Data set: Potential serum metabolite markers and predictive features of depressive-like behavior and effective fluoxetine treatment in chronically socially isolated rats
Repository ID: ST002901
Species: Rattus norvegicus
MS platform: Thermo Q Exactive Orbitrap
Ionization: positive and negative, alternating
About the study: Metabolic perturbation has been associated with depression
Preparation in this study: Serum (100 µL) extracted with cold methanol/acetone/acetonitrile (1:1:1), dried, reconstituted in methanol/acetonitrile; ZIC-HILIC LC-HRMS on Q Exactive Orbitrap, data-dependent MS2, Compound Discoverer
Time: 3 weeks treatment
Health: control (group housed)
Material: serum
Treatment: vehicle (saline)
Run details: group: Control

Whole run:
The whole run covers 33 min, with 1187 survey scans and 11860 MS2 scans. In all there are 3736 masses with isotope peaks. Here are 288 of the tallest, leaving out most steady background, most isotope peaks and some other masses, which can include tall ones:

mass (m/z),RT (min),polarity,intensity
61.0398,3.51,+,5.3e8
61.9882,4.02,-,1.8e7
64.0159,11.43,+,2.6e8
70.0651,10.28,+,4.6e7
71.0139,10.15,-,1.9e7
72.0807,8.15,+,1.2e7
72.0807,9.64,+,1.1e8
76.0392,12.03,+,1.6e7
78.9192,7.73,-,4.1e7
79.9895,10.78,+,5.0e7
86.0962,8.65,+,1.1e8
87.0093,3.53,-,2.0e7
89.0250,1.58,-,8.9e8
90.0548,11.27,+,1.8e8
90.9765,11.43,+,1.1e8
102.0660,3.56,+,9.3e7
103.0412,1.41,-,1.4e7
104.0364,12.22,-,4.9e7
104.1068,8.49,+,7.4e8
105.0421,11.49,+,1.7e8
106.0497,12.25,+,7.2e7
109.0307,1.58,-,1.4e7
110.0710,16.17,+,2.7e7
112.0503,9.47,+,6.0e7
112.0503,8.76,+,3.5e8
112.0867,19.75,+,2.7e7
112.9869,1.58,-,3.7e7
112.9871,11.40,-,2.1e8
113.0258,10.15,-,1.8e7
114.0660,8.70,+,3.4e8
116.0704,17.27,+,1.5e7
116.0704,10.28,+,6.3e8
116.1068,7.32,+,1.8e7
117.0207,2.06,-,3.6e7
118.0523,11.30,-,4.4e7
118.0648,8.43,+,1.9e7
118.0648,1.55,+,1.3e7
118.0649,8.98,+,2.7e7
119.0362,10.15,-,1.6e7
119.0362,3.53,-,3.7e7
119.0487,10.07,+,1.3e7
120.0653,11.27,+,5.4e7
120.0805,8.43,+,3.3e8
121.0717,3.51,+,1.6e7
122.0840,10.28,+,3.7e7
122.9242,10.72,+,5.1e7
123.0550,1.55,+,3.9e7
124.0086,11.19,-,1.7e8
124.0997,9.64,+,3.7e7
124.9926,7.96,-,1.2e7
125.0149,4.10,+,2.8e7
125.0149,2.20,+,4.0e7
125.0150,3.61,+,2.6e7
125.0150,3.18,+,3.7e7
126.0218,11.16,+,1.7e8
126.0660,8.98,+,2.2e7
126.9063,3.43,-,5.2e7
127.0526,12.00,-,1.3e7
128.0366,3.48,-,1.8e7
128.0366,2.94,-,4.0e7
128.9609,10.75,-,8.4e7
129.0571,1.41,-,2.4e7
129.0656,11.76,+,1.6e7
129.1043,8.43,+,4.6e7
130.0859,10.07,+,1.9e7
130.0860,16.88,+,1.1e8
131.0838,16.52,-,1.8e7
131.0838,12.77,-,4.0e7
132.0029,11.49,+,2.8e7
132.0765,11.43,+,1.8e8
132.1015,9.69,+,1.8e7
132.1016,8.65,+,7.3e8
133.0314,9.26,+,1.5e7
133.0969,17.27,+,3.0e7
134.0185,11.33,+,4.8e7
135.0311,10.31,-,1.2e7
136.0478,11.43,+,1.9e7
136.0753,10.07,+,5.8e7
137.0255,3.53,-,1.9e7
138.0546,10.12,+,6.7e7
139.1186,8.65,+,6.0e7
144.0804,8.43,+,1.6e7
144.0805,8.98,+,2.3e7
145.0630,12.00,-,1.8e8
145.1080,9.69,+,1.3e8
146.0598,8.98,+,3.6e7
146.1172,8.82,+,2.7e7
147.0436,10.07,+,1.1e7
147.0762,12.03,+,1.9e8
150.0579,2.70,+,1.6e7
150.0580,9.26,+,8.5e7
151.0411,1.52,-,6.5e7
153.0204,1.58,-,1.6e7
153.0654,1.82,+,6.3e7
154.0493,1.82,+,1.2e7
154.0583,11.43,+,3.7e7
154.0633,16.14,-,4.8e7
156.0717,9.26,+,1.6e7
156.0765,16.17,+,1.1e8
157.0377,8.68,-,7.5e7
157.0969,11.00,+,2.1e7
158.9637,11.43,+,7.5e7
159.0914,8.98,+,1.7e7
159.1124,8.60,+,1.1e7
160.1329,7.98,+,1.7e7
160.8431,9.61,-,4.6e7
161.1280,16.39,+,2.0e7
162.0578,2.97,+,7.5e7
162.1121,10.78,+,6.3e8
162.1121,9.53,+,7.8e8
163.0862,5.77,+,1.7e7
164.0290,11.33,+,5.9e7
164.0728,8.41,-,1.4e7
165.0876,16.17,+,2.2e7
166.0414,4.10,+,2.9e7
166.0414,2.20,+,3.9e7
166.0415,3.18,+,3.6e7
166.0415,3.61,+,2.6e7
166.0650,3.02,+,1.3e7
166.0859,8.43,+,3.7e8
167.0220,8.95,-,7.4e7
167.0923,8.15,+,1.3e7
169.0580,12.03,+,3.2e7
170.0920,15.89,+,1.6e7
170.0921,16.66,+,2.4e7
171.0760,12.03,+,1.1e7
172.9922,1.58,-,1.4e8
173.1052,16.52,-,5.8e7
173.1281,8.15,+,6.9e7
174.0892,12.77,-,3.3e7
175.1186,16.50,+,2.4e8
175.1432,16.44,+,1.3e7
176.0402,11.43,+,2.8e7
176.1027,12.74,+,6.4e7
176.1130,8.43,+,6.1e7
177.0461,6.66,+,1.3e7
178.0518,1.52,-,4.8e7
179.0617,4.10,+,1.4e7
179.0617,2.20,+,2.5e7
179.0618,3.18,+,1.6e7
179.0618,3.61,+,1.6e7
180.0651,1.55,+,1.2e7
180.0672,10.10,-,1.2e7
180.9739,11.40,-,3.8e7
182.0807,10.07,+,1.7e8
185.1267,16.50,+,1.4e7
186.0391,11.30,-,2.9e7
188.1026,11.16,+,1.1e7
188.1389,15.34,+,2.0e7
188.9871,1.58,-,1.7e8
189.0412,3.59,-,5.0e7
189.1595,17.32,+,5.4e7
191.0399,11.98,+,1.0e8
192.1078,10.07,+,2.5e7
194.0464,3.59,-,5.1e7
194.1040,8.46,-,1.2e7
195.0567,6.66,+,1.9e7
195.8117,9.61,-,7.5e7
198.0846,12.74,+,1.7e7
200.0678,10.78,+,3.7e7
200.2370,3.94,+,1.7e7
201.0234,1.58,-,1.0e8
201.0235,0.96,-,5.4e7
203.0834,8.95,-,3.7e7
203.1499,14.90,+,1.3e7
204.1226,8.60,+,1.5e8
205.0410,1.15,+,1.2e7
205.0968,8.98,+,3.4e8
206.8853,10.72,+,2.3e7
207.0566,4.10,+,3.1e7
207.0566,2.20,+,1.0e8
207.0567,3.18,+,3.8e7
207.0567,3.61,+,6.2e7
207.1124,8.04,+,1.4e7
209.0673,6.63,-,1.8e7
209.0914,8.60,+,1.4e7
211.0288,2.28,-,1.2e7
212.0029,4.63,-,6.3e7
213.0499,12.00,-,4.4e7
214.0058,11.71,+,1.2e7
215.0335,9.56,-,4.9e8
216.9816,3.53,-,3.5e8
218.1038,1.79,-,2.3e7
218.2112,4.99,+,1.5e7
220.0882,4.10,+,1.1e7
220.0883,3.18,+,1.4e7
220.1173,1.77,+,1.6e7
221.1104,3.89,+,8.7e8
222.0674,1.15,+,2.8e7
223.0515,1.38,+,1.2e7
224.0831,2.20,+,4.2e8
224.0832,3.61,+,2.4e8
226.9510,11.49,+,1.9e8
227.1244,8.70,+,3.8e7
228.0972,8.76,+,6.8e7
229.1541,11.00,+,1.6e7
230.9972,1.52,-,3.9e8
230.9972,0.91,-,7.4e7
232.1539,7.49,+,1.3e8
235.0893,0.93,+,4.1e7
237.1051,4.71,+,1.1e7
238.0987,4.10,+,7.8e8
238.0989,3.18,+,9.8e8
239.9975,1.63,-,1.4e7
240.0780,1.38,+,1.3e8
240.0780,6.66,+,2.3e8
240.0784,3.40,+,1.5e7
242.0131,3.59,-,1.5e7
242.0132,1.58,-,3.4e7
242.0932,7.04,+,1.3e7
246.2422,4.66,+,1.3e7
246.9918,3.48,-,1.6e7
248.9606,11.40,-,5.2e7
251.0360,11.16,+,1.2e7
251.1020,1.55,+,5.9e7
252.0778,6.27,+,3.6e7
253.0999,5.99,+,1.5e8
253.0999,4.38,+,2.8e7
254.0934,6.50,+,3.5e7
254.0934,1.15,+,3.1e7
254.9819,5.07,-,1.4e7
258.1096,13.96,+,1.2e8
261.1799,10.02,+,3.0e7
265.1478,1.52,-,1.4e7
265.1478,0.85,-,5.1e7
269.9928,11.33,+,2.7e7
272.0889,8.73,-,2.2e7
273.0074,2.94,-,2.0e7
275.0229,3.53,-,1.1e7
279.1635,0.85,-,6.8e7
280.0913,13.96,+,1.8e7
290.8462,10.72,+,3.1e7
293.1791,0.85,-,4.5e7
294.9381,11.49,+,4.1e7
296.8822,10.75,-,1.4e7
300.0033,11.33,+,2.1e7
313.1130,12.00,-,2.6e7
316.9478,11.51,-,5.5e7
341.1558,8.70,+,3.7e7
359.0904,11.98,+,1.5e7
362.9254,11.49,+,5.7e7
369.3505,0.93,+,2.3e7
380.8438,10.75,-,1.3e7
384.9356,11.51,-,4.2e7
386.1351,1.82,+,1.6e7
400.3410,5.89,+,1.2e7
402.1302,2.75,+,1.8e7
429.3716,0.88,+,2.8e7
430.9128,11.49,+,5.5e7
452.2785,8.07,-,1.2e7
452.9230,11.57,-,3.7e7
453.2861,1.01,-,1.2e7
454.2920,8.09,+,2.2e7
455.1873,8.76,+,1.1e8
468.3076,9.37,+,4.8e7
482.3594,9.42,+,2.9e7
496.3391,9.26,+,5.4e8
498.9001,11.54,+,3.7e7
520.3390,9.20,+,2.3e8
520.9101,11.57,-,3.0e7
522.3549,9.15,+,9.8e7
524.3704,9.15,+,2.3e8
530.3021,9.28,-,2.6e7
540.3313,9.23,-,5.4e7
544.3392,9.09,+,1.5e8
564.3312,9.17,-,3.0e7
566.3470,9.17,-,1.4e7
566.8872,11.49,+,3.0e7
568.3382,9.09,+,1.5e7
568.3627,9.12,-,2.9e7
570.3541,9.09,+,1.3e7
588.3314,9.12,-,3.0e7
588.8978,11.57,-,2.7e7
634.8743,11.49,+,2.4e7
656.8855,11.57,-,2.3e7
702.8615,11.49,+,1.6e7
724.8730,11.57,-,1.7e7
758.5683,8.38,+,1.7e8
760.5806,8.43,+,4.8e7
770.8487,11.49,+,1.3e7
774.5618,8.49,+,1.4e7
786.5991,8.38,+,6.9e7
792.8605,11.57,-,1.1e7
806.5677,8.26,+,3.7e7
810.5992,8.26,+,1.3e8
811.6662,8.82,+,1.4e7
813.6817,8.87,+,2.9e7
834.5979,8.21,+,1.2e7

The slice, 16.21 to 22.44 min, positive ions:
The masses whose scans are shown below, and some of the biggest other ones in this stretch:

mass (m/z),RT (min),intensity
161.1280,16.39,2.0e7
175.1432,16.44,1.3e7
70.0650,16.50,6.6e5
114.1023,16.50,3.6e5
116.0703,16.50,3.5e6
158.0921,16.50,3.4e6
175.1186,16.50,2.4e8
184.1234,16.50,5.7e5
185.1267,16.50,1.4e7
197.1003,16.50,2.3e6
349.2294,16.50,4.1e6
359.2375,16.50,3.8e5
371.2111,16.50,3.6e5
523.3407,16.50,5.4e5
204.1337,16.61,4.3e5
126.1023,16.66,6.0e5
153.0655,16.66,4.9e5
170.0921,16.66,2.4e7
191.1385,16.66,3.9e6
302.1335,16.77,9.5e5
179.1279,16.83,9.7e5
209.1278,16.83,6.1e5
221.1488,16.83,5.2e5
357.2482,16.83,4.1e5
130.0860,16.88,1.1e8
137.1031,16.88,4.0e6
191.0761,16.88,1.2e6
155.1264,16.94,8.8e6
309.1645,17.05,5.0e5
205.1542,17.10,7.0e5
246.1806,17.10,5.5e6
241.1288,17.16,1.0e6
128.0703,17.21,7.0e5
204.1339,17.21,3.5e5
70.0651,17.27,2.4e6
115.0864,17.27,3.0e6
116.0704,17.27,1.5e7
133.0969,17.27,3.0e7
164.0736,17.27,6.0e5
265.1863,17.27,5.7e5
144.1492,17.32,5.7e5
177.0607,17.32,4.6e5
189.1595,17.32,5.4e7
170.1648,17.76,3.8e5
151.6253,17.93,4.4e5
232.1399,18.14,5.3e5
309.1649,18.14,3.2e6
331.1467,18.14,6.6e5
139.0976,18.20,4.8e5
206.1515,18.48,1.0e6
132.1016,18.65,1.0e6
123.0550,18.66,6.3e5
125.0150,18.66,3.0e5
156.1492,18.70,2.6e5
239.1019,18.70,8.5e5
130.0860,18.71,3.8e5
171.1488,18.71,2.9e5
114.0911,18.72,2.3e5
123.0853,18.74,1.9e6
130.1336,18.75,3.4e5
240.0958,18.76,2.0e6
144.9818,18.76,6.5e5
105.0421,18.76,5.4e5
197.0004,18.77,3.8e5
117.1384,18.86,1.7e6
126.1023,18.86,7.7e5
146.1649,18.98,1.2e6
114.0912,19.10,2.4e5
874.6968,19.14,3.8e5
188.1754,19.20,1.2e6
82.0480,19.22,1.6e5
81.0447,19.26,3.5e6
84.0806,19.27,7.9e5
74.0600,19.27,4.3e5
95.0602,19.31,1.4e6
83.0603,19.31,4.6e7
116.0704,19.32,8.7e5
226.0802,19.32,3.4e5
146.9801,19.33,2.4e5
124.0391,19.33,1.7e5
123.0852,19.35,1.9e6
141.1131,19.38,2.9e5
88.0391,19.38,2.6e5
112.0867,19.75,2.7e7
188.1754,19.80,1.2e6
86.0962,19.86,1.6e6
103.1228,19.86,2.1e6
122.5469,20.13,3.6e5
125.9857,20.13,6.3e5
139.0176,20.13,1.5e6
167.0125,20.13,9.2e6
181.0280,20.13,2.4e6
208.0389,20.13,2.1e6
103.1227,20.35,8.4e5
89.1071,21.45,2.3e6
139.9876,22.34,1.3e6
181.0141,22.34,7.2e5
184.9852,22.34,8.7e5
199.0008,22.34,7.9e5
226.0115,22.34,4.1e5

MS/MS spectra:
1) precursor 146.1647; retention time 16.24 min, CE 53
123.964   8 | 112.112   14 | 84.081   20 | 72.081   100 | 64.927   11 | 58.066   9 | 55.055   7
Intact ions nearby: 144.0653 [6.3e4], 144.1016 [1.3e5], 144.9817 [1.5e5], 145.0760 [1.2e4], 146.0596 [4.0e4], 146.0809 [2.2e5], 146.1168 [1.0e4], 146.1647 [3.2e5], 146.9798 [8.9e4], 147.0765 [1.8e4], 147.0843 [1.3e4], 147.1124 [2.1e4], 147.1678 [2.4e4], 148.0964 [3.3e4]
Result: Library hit: spermidine; C7H19N3; [M+H]+; NCCCCNCCCN. Belongs to Organic nitrogen compounds > Organonitrogen compounds.

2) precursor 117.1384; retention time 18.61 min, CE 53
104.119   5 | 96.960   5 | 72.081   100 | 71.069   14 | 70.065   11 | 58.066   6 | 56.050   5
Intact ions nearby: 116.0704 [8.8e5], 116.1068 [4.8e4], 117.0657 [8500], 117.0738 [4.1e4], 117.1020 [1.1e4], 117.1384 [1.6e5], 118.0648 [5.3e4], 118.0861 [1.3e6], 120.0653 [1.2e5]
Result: Mass differences fit C2H7N to 72.081. [M+H]+ of C6H16N2; best candidate, uncertain: Tetramethylethylenediamine, CN(C)CCN(C)C. Likely class: Organonitrogen compounds.
Chance of each structure for C6H16N2 [M+H]+: Tetramethylethylenediamine, CN(C)CCN(C)C: 0.63 | N,N'-Diethylethylenediamine, CCNCCNCC: 0.09 | something else: 0.28

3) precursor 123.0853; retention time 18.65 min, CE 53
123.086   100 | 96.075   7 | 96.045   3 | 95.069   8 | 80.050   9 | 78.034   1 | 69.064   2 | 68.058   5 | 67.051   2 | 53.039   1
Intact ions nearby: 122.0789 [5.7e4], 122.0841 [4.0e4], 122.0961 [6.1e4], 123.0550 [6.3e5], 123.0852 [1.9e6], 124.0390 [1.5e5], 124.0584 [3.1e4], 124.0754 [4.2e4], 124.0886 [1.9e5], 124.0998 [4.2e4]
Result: Mass differences fit HCN to 96.075. No confident formula. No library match.

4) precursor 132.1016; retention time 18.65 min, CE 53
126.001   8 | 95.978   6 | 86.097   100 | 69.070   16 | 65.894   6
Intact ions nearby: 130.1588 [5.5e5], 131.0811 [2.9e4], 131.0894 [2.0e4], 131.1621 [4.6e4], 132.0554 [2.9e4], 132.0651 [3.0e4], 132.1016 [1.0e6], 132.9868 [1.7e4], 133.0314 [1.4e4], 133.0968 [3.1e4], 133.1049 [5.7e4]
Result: Mass differences fit CH2O2 to 86.097. Ion C6H14NO2+, likely [M+H]+ of C6H13NO2; structure open. Likely class: Carboxylic acids and derivatives.

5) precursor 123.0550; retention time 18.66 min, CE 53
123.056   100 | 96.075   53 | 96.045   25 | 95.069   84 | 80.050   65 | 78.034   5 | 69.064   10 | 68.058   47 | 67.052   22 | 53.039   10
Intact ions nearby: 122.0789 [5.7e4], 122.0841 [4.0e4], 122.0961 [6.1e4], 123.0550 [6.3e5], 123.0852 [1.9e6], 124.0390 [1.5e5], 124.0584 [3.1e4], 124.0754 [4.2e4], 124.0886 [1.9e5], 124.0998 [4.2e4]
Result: Mass differences fit HCN to 96.045, HNCO to 80.050. The ion is C6H7N2O+. The spectrum may be mixed.

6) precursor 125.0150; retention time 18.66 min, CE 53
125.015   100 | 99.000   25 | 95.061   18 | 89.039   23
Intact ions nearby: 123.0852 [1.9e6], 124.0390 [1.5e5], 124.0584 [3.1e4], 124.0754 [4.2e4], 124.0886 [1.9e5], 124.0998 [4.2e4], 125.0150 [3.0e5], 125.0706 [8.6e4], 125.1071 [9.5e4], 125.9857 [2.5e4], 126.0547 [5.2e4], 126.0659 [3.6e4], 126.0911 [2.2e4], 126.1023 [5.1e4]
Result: Mass differences fit HCl to 89.039. Ion formula probably C7H6Cl+. May be an in-source fragment.

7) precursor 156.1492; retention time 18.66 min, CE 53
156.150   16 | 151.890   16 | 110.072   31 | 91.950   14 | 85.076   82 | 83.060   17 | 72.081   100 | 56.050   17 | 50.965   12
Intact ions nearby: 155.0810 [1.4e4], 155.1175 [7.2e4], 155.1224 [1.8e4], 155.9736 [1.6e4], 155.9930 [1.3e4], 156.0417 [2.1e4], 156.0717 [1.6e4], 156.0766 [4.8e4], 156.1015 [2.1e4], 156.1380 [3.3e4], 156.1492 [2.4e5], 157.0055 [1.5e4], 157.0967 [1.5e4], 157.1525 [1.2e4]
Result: Ion C8H18N3+, likely [M+H]+ of C8H17N3; structure open.

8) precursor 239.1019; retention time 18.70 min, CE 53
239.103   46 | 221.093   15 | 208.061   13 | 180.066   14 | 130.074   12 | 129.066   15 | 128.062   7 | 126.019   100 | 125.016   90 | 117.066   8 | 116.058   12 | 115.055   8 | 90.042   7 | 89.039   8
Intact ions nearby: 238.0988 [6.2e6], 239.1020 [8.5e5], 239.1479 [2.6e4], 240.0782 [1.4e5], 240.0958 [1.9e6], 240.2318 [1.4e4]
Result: Mass differences fit H2O to 221.093, CH5N to 208.061. The ion is C13H17ClNO+. The selected precursor is its M+1 isotope peak.

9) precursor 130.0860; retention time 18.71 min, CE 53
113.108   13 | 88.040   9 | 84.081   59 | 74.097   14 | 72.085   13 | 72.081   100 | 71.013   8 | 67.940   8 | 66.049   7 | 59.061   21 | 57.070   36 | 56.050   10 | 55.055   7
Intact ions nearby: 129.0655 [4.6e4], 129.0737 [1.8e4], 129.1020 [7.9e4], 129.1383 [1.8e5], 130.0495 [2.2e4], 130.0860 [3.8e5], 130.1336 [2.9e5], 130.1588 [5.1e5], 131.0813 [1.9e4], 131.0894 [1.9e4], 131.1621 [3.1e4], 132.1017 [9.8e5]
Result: Mass differences fit CH2O2 to 84.081. Ion C6H12NO2+, likely [M+H]+ of C6H11NO2; structure open. The spectrum may be mixed.

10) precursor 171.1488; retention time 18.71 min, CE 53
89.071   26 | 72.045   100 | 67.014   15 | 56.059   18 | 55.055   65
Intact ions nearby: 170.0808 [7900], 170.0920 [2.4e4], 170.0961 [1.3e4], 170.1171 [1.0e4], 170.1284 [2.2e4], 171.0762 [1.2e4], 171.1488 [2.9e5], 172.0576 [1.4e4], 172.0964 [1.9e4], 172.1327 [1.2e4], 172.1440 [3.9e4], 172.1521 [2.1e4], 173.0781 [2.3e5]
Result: Ion C9H19N2O+, likely [M+H]+ of C9H18N2O; structure open. Likely class: Organic carbonic acids and derivatives.
Chance of each structure for C9H18N2O [M+H]+: 3-Cyclohexyl-1,1-dimethylurea, CN(C)C(=O)NC1CCCCC1: 0.24 | 1-Cyclohexyl-3-ethylurea, CCNC(=O)NC1CCCCC1: 0.05 | something else: 0.71

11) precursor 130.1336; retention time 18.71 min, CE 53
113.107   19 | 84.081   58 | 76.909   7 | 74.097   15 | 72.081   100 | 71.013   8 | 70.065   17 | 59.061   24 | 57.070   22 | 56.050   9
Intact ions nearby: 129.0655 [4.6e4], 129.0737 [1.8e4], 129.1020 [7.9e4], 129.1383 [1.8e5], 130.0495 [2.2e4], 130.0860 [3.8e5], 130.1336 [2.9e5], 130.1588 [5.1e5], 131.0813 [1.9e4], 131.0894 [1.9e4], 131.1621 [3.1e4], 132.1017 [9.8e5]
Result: Ion C6H16N3+, likely [M+H]+ of C6H15N3; structure open. Likely class: Organonitrogen compounds.
Chance of each structure for C6H15N3 [M+H]+: N=CCNCCCCN (in silico): 0.20 | something else: 0.80

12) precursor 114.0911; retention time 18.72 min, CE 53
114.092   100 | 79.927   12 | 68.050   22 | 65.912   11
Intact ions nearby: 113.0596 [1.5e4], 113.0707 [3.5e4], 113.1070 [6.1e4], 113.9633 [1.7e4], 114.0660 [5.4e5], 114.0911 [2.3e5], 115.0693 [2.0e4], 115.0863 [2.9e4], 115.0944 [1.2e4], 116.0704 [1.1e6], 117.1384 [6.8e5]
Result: Mass differences fit C2H6O to 68.050. Ion C6H12NO+, likely [M+H]+ of C6H11NO; structure open. The spectrum may be mixed.

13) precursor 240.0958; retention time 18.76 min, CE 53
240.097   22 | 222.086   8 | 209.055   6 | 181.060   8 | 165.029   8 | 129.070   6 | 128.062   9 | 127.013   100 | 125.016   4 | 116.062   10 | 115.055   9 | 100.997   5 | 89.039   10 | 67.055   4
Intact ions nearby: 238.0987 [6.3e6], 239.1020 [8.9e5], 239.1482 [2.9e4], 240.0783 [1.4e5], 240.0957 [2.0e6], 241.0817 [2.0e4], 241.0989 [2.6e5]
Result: The ion is C13H17ClNO+. The selected precursor is its M+2 isotope peak.

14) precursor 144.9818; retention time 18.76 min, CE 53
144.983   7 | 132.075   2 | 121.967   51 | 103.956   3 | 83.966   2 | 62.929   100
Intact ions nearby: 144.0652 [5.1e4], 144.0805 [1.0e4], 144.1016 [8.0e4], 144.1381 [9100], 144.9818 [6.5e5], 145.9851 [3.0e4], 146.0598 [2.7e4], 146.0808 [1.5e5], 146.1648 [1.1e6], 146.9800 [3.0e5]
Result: Reads as inorganic or metal-containing ion.

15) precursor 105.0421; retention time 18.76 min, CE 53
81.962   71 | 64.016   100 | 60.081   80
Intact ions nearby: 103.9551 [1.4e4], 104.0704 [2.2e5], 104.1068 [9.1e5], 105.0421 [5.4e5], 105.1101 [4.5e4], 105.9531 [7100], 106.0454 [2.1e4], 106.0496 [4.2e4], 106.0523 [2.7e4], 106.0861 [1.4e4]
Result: Ion formula probably C4H6N2Na+.

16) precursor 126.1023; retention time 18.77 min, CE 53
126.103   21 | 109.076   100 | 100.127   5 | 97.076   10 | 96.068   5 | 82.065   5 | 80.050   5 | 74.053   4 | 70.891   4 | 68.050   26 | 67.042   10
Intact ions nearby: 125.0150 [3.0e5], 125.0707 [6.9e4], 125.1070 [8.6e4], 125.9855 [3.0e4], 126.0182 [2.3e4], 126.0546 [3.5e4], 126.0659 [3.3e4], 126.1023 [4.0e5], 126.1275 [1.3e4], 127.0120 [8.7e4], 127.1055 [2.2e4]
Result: Ion C6H12N3+, likely [M+H]+ of C6H11N3; structure open. Likely class: Organonitrogen compounds.

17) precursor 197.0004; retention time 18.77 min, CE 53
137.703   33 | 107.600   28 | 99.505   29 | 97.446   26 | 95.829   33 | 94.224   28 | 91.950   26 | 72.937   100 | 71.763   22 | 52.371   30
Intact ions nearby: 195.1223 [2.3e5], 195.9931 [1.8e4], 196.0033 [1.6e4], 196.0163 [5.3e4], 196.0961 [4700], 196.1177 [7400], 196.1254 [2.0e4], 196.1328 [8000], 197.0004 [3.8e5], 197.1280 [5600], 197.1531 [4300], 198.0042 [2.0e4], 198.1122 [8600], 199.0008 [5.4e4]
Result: Reads as inorganic or metal-containing ion. A better scan would help confirm this.

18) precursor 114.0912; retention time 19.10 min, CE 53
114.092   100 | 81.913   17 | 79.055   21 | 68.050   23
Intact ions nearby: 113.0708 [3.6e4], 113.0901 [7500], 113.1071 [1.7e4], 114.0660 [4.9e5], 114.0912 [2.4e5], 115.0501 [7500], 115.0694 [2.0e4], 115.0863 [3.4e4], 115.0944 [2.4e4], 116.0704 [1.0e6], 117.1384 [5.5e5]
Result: The ion is C6H12NO+.
Chance of each structure for C6H11NO [M+H]+: 8-oxa-3-azabicyclo[3.2.1]octane, C1CC2CNCC1O2: 0.12 | 7-oxabicyclo[2.2.1]heptan-2-amine, NC1CC2CCC1O2: 0.10 | [(1S,4R)-4-aminocyclopent-2-en-1-yl]methanol, NC1C=CC(CO)C1: 0.04 | (NE)-N-[(E)-hex-4-en-3-ylidene]hydroxylamine, CC=CC(CC)=NO: 0.03 | something else: 0.71

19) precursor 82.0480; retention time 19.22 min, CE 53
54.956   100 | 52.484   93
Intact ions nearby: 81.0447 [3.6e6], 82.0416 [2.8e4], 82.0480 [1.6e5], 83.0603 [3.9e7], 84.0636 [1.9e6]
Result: Ion formula probably C4H5N2+. The selected precursor is its M+1 isotope peak.

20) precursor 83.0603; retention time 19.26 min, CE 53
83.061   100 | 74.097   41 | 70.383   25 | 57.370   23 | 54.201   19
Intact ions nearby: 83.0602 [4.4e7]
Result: The ion is C4H7N2+. A better scan would help confirm this. Some main peaks are unassigned, so the spectrum may be mixed.

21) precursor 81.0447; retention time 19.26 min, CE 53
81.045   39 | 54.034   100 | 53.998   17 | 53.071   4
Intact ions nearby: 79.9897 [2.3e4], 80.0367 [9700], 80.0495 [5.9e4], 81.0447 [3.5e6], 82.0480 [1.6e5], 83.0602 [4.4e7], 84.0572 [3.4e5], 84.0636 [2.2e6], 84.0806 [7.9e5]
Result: Mass differences fit HCN to 54.034. Ion C4H5N2+, likely [M+H]+ of C4H4N2; structure open.
Chance of each structure for C4H4N2 [M+H]+: Pyrimidine, c1cncnc1: 0.37 | Pyrazine, c1cnccn1: 0.17 | Pyridazine, c1ccnnc1: 0.05 | something else: 0.41

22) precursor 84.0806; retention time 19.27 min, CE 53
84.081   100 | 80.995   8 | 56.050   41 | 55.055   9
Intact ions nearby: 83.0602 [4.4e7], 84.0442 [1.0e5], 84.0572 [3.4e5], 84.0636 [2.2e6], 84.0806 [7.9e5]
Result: Mass differences fit C2H4 to 56.050. Ion C5H10N+, likely [M+H]+ of C5H9N; structure open. The spectrum may be mixed.
Chance of each structure for C5H9N [M+H]+: Pentanenitrile, CCCCC#N: 0.20 | 2-Methylbutyronitrile, CCC(C)C#N: 0.10 | 2-methyl-1-azabicyclo[1.1.1]pentane, CC1C2CN1C2: 0.09 | something else: 0.61

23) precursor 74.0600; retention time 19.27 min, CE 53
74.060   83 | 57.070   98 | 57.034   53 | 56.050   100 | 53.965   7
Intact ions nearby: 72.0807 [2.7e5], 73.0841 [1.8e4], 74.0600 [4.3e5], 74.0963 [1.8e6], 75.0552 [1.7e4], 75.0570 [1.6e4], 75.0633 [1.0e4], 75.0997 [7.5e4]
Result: Mass differences fit NH3 to 57.034, H2O to 56.050. Ion C3H8NO+, likely [M+H]+ of C3H7NO; structure open. The spectrum may be mixed.
Chance of each structure for C3H7NO [M+H]+: Aminoacetone, CC(=O)CN: 0.51 | something else: 0.49

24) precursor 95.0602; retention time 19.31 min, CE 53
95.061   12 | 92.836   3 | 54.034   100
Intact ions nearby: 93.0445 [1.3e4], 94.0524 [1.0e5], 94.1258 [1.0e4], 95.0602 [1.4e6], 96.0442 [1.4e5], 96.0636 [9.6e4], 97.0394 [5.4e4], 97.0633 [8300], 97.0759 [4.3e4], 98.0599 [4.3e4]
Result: The ion is C5H7N2+. A better scan would help confirm this.

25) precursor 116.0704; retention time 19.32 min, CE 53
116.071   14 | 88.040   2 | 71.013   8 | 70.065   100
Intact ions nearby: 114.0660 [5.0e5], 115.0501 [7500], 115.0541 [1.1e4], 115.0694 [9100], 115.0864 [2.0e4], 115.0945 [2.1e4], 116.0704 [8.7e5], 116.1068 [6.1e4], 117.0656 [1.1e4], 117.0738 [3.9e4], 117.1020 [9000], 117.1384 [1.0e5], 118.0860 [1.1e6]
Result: Mass differences fit CH2O2 to 70.065. Ion C5H10NO2+, likely [M+H]+ of C5H9NO2; structure open. Likely class: Carboxylic acids and derivatives.
Chance of each structure for C5H9NO2 [M+H]+: Proline, O=C(O)C1CCCN1: 0.34 | something else: 0.66

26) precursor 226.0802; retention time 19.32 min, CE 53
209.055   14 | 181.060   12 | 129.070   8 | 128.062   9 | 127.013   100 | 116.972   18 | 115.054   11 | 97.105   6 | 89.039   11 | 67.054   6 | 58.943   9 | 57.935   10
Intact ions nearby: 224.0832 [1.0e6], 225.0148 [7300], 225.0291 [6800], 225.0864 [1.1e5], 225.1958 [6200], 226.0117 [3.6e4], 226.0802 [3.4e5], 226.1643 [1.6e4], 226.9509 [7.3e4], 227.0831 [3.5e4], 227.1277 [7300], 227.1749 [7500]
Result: Mass differences fit NH3 to 209.055, CH3NO to 181.060. The ion is C12H15ClNO+. The selected precursor is its M+2 isotope peak.

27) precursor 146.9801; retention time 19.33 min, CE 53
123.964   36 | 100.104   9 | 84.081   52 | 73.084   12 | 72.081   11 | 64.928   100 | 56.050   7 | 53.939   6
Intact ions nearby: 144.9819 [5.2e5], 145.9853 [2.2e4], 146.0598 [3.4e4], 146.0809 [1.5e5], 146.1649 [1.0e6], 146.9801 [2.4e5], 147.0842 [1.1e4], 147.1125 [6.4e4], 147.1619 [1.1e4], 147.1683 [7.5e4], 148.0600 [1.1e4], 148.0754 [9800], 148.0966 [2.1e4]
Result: Reads as inorganic or metal-containing ion.

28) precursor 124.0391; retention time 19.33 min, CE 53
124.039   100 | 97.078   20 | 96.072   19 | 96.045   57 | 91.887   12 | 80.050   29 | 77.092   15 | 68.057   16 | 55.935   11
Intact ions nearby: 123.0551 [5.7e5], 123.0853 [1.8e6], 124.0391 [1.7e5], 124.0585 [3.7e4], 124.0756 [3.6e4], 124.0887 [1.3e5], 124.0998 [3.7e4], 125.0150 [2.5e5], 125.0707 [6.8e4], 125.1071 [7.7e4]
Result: Mass differences fit CO to 96.045, CO2 to 80.050. [M+H]+ of C6H5NO2; best candidate, uncertain: nicotinic acid, O=C(O)c1cccnc1. The spectrum may be mixed.

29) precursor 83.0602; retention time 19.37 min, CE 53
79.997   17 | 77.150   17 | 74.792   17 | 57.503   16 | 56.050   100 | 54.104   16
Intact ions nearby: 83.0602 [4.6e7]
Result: Mass differences fit HCN to 56.050. Ion C4H7N2+, likely [M+H]+ of C4H6N2; structure open. A better scan would help confirm this.
Chance of each structure for C4H6N2 [M+H]+: Fomepizole, Cc1cn[nH]c1: 0.29 | 1-Methylimidazole, Cn1ccnc1: 0.10 | 4-methylimidazole, Cc1cnc[nH]1: 0.06 | something else: 0.55

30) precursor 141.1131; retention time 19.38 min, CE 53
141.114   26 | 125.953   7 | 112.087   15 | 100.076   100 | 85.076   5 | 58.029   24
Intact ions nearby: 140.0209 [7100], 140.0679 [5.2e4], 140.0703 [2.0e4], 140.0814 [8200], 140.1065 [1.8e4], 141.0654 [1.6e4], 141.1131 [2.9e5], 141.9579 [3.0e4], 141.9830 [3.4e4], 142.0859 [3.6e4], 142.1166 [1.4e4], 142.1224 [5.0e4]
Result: Ion formula probably C6H13N4+. Some main peaks are unassigned, so the spectrum may be mixed.

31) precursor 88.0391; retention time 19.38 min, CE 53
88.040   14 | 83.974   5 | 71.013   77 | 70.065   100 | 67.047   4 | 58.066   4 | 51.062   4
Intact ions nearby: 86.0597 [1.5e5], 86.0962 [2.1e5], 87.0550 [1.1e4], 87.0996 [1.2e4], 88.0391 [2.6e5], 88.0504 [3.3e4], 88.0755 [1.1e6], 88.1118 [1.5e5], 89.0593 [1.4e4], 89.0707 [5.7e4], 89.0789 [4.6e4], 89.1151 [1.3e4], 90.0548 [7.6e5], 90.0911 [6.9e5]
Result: Mass differences fit NH3 to 71.013. The ion is C3H6NO2+. The spectrum may be mixed.

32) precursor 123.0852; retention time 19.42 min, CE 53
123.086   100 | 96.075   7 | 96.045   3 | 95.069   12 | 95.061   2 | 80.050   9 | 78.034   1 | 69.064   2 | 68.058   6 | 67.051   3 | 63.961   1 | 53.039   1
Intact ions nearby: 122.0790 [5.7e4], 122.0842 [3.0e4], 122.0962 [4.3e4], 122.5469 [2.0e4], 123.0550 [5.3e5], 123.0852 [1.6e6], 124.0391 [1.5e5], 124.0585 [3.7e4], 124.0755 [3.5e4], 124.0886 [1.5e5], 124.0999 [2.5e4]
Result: Mass differences fit HCN to 96.075. No confident formula. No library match.

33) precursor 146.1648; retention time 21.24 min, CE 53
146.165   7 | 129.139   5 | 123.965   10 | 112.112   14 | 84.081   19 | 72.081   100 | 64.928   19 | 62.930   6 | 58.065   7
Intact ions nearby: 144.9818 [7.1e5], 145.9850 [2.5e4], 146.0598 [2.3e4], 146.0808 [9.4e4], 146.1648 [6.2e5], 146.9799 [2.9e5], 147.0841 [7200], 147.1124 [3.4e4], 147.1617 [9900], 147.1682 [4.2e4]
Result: [M+H]+, C7H19N3, NCCCCNCCCN, spermidine [level 2]. Belongs to Organonitrogen compounds.

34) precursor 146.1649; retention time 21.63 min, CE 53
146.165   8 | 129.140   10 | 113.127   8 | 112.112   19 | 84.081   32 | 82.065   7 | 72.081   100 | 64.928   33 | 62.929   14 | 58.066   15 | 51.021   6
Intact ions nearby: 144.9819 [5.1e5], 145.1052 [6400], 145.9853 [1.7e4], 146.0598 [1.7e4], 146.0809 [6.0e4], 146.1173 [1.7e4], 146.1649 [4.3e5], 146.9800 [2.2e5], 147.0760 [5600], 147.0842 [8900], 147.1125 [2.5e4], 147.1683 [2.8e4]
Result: [M+H]+ of spermidine (C7H19N3); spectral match. NCCCCNCCCN. Compound class: Organic nitrogen compounds > Organonitrogen compounds.

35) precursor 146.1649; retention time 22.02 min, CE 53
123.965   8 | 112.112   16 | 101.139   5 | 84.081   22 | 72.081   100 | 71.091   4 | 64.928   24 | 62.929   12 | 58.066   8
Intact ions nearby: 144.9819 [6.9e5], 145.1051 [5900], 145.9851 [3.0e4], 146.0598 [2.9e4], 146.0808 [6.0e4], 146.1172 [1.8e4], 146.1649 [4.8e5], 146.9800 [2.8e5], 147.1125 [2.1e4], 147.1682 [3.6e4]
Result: [M+H]+, C7H19N3, NCCCCNCCCN, spermidine [level 2]. (Organic nitrogen compounds > Organonitrogen compounds)

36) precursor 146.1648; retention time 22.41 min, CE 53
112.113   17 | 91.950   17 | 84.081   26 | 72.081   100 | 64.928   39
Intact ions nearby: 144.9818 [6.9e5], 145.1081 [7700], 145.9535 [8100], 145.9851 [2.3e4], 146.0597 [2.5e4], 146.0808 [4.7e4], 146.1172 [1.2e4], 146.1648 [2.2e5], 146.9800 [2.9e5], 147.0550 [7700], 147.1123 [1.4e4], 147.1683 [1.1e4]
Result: Ion C7H20N3+, likely [M+H]+ of C7H19N3; structure open. Likely class: Organonitrogen compounds.

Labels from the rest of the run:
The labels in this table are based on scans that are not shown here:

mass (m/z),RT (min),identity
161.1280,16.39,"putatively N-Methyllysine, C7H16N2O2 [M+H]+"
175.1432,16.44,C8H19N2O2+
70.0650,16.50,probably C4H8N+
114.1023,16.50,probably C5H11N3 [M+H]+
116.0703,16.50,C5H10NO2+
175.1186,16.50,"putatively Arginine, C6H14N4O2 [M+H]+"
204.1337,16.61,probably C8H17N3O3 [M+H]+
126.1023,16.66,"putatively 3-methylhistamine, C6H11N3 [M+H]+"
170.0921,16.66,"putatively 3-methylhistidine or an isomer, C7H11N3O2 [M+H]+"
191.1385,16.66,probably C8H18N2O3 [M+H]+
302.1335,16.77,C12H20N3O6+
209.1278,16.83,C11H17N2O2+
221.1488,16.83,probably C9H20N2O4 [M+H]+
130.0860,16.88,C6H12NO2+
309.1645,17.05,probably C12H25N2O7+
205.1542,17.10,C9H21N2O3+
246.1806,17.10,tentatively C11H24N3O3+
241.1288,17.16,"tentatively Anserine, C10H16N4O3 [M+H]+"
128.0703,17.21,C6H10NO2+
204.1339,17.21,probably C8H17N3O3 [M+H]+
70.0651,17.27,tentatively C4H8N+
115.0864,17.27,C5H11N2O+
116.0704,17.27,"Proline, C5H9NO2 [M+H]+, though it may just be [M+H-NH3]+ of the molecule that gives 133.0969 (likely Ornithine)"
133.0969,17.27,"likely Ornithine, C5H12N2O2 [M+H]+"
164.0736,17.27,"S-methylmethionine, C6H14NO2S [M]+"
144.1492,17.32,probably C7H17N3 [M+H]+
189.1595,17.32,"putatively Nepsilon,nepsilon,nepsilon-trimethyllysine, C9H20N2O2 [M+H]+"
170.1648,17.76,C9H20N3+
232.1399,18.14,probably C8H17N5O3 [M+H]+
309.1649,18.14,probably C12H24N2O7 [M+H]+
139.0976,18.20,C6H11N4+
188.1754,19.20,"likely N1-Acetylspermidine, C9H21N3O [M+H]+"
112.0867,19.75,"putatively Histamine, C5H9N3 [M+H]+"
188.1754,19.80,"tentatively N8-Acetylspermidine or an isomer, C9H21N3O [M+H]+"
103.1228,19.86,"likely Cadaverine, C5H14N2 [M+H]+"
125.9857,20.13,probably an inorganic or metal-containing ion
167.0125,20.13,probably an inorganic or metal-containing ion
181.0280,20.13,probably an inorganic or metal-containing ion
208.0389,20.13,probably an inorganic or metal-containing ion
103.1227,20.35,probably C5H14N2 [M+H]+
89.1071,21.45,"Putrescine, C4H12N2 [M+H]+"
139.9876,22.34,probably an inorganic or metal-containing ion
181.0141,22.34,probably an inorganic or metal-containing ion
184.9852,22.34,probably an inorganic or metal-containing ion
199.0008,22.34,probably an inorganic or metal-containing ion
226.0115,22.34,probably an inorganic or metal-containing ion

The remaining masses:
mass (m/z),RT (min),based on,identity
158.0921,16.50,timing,probably [M+H-NH3]+ of the molecule that gives 175.1186 (putatively Arginine)
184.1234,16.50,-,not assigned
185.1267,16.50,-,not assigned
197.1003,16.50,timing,probably [M+Na]+ of the molecule that gives 175.1186 (putatively Arginine)
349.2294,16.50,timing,probably [2M+H]+ of the molecule that gives 175.1186 (putatively Arginine)
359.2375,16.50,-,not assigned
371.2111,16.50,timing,probably [2M+Na]+ of the molecule that gives 175.1186 (putatively Arginine)
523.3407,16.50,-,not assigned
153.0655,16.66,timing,probably [M+H-NH3]+ of the molecule that gives 170.0921 (putatively 3-methylhistidine or an isomer)
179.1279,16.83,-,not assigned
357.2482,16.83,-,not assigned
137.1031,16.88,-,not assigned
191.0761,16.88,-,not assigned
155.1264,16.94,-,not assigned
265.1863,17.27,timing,probably [2M+H]+ of the molecule that gives 133.0969 (likely Ornithine)
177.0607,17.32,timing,probably [M+2Na-H]+ of the molecule that gives 133.0969 (likely Ornithine)
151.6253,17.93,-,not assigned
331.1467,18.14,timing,probably [M+Na]+ of the molecule that gives 309.1649 (C12H24N2O7)
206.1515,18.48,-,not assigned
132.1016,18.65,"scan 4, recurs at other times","probably C6H13NO2 [M+H]+ (perhaps background, or a peak's tail)"
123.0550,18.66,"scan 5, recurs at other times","probably C6H7N2O+ (the spectrum may be mixed) (perhaps background, or a peak's tail)"
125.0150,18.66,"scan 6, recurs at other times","tentatively C7H6Cl+ (perhaps background, or a peak's tail)"
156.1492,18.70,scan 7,probably C8H17N3 [M+H]+
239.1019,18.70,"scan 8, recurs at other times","perhaps an isotope peak of C13H17ClNO+ (perhaps background, or a peak's tail)"
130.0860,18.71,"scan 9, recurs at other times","probably C6H11NO2 [M+H]+ (the spectrum may be mixed) (perhaps background, or a peak's tail)"
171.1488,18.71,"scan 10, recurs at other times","probably C9H18N2O [M+H]+ (perhaps background, or a peak's tail)"
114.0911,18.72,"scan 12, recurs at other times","probably C6H11NO [M+H]+ (the spectrum may be mixed) (perhaps background, or a peak's tail)"
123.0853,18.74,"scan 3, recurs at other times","not assigned (perhaps background, or a peak's tail)"
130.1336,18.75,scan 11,probably C6H15N3 [M+H]+
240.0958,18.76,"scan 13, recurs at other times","perhaps an isotope peak of C13H17ClNO+ (perhaps background, or a peak's tail)"
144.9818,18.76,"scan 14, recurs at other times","probably an inorganic or metal-containing ion (perhaps background, or a peak's tail)"
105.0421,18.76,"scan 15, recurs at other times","tentatively C4H6N2Na+ (perhaps background, or a peak's tail)"
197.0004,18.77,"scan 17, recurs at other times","probably an inorganic or metal-containing ion (perhaps background, or a peak's tail)"
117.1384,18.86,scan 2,"tentatively Tetramethylethylenediamine, C6H16N2 [M+H]+, usually a lab contaminant"
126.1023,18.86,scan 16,probably C6H11N3 [M+H]+
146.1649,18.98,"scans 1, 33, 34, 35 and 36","putatively spermidine, C7H19N3 [M+H]+"
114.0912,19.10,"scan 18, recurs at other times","C6H12NO+ (perhaps background, or a peak's tail)"
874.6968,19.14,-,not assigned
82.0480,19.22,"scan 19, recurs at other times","perhaps an isotope peak of C4H5N2+ (perhaps background, or a peak's tail)"
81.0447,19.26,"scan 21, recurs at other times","probably C4H4N2 [M+H]+ (perhaps background, or a peak's tail)"
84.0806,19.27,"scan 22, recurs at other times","probably C5H9N [M+H]+ (the spectrum may be mixed) (perhaps background, or a peak's tail)"
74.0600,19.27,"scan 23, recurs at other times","probably C3H7NO [M+H]+ (the spectrum may be mixed) (perhaps background, or a peak's tail)"
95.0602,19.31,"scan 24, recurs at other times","probably C5H7N2+ (perhaps background, or a peak's tail)"
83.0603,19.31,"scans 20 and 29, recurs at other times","probably C4H6N2 [M+H]+ (perhaps background, or a peak's tail)"
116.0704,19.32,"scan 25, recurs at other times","probably C5H9NO2 [M+H]+ (perhaps background, or a peak's tail)"
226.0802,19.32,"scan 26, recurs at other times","perhaps an isotope peak of C12H15ClNO+ (perhaps background, or a peak's tail)"
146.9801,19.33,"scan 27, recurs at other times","probably an inorganic or metal-containing ion (perhaps background, or a peak's tail)"
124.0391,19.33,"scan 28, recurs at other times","tentatively nicotinic acid, C6H5NO2 [M+H]+ (the spectrum may be mixed) (perhaps background, or a peak's tail)"
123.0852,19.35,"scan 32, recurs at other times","not assigned (perhaps background, or a peak's tail)"
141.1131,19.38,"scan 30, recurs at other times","tentatively C6H13N4+ (the spectrum may be mixed) (perhaps background, or a peak's tail)"
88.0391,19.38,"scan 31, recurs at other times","probably C3H6NO2+ (the spectrum may be mixed) (perhaps background, or a peak's tail)"
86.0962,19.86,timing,probably [M+H-NH3]+ of the molecule that gives 103.1228 (likely Cadaverine)
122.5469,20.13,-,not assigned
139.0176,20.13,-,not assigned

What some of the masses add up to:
- At 16.50 min, 5 masses probably come from one molecule, putatively Arginine (C6H14N4O2): 175.1186 [M+H]+, 197.1003 [M+Na]+, 349.2294 [2M+H]+, 371.2111 [2M+Na]+ and 158.0921 [M+H-NH3]+.
- At 16.66 min, 2 masses probably come from one molecule, putatively 3-methylhistidine or an isomer (C7H11N3O2): 170.0921 [M+H]+ and 153.0655 [M+H-NH3]+.
- At 17.27 min, 3 masses probably come from one molecule, likely Ornithine (C5H12N2O2): 133.0969 [M+H]+, 177.0607 [M+2Na-H]+ and 265.1863 [2M+H]+.
- At 18.14 min, 2 masses probably come from one molecule, C12H24N2O7: 309.1649 [M+H]+ and 331.1467 [M+Na]+.
- At 19.86 min, 2 masses probably come from one molecule, likely Cadaverine (C5H14N2): 103.1228 [M+H]+ and 86.0962 [M+H-NH3]+.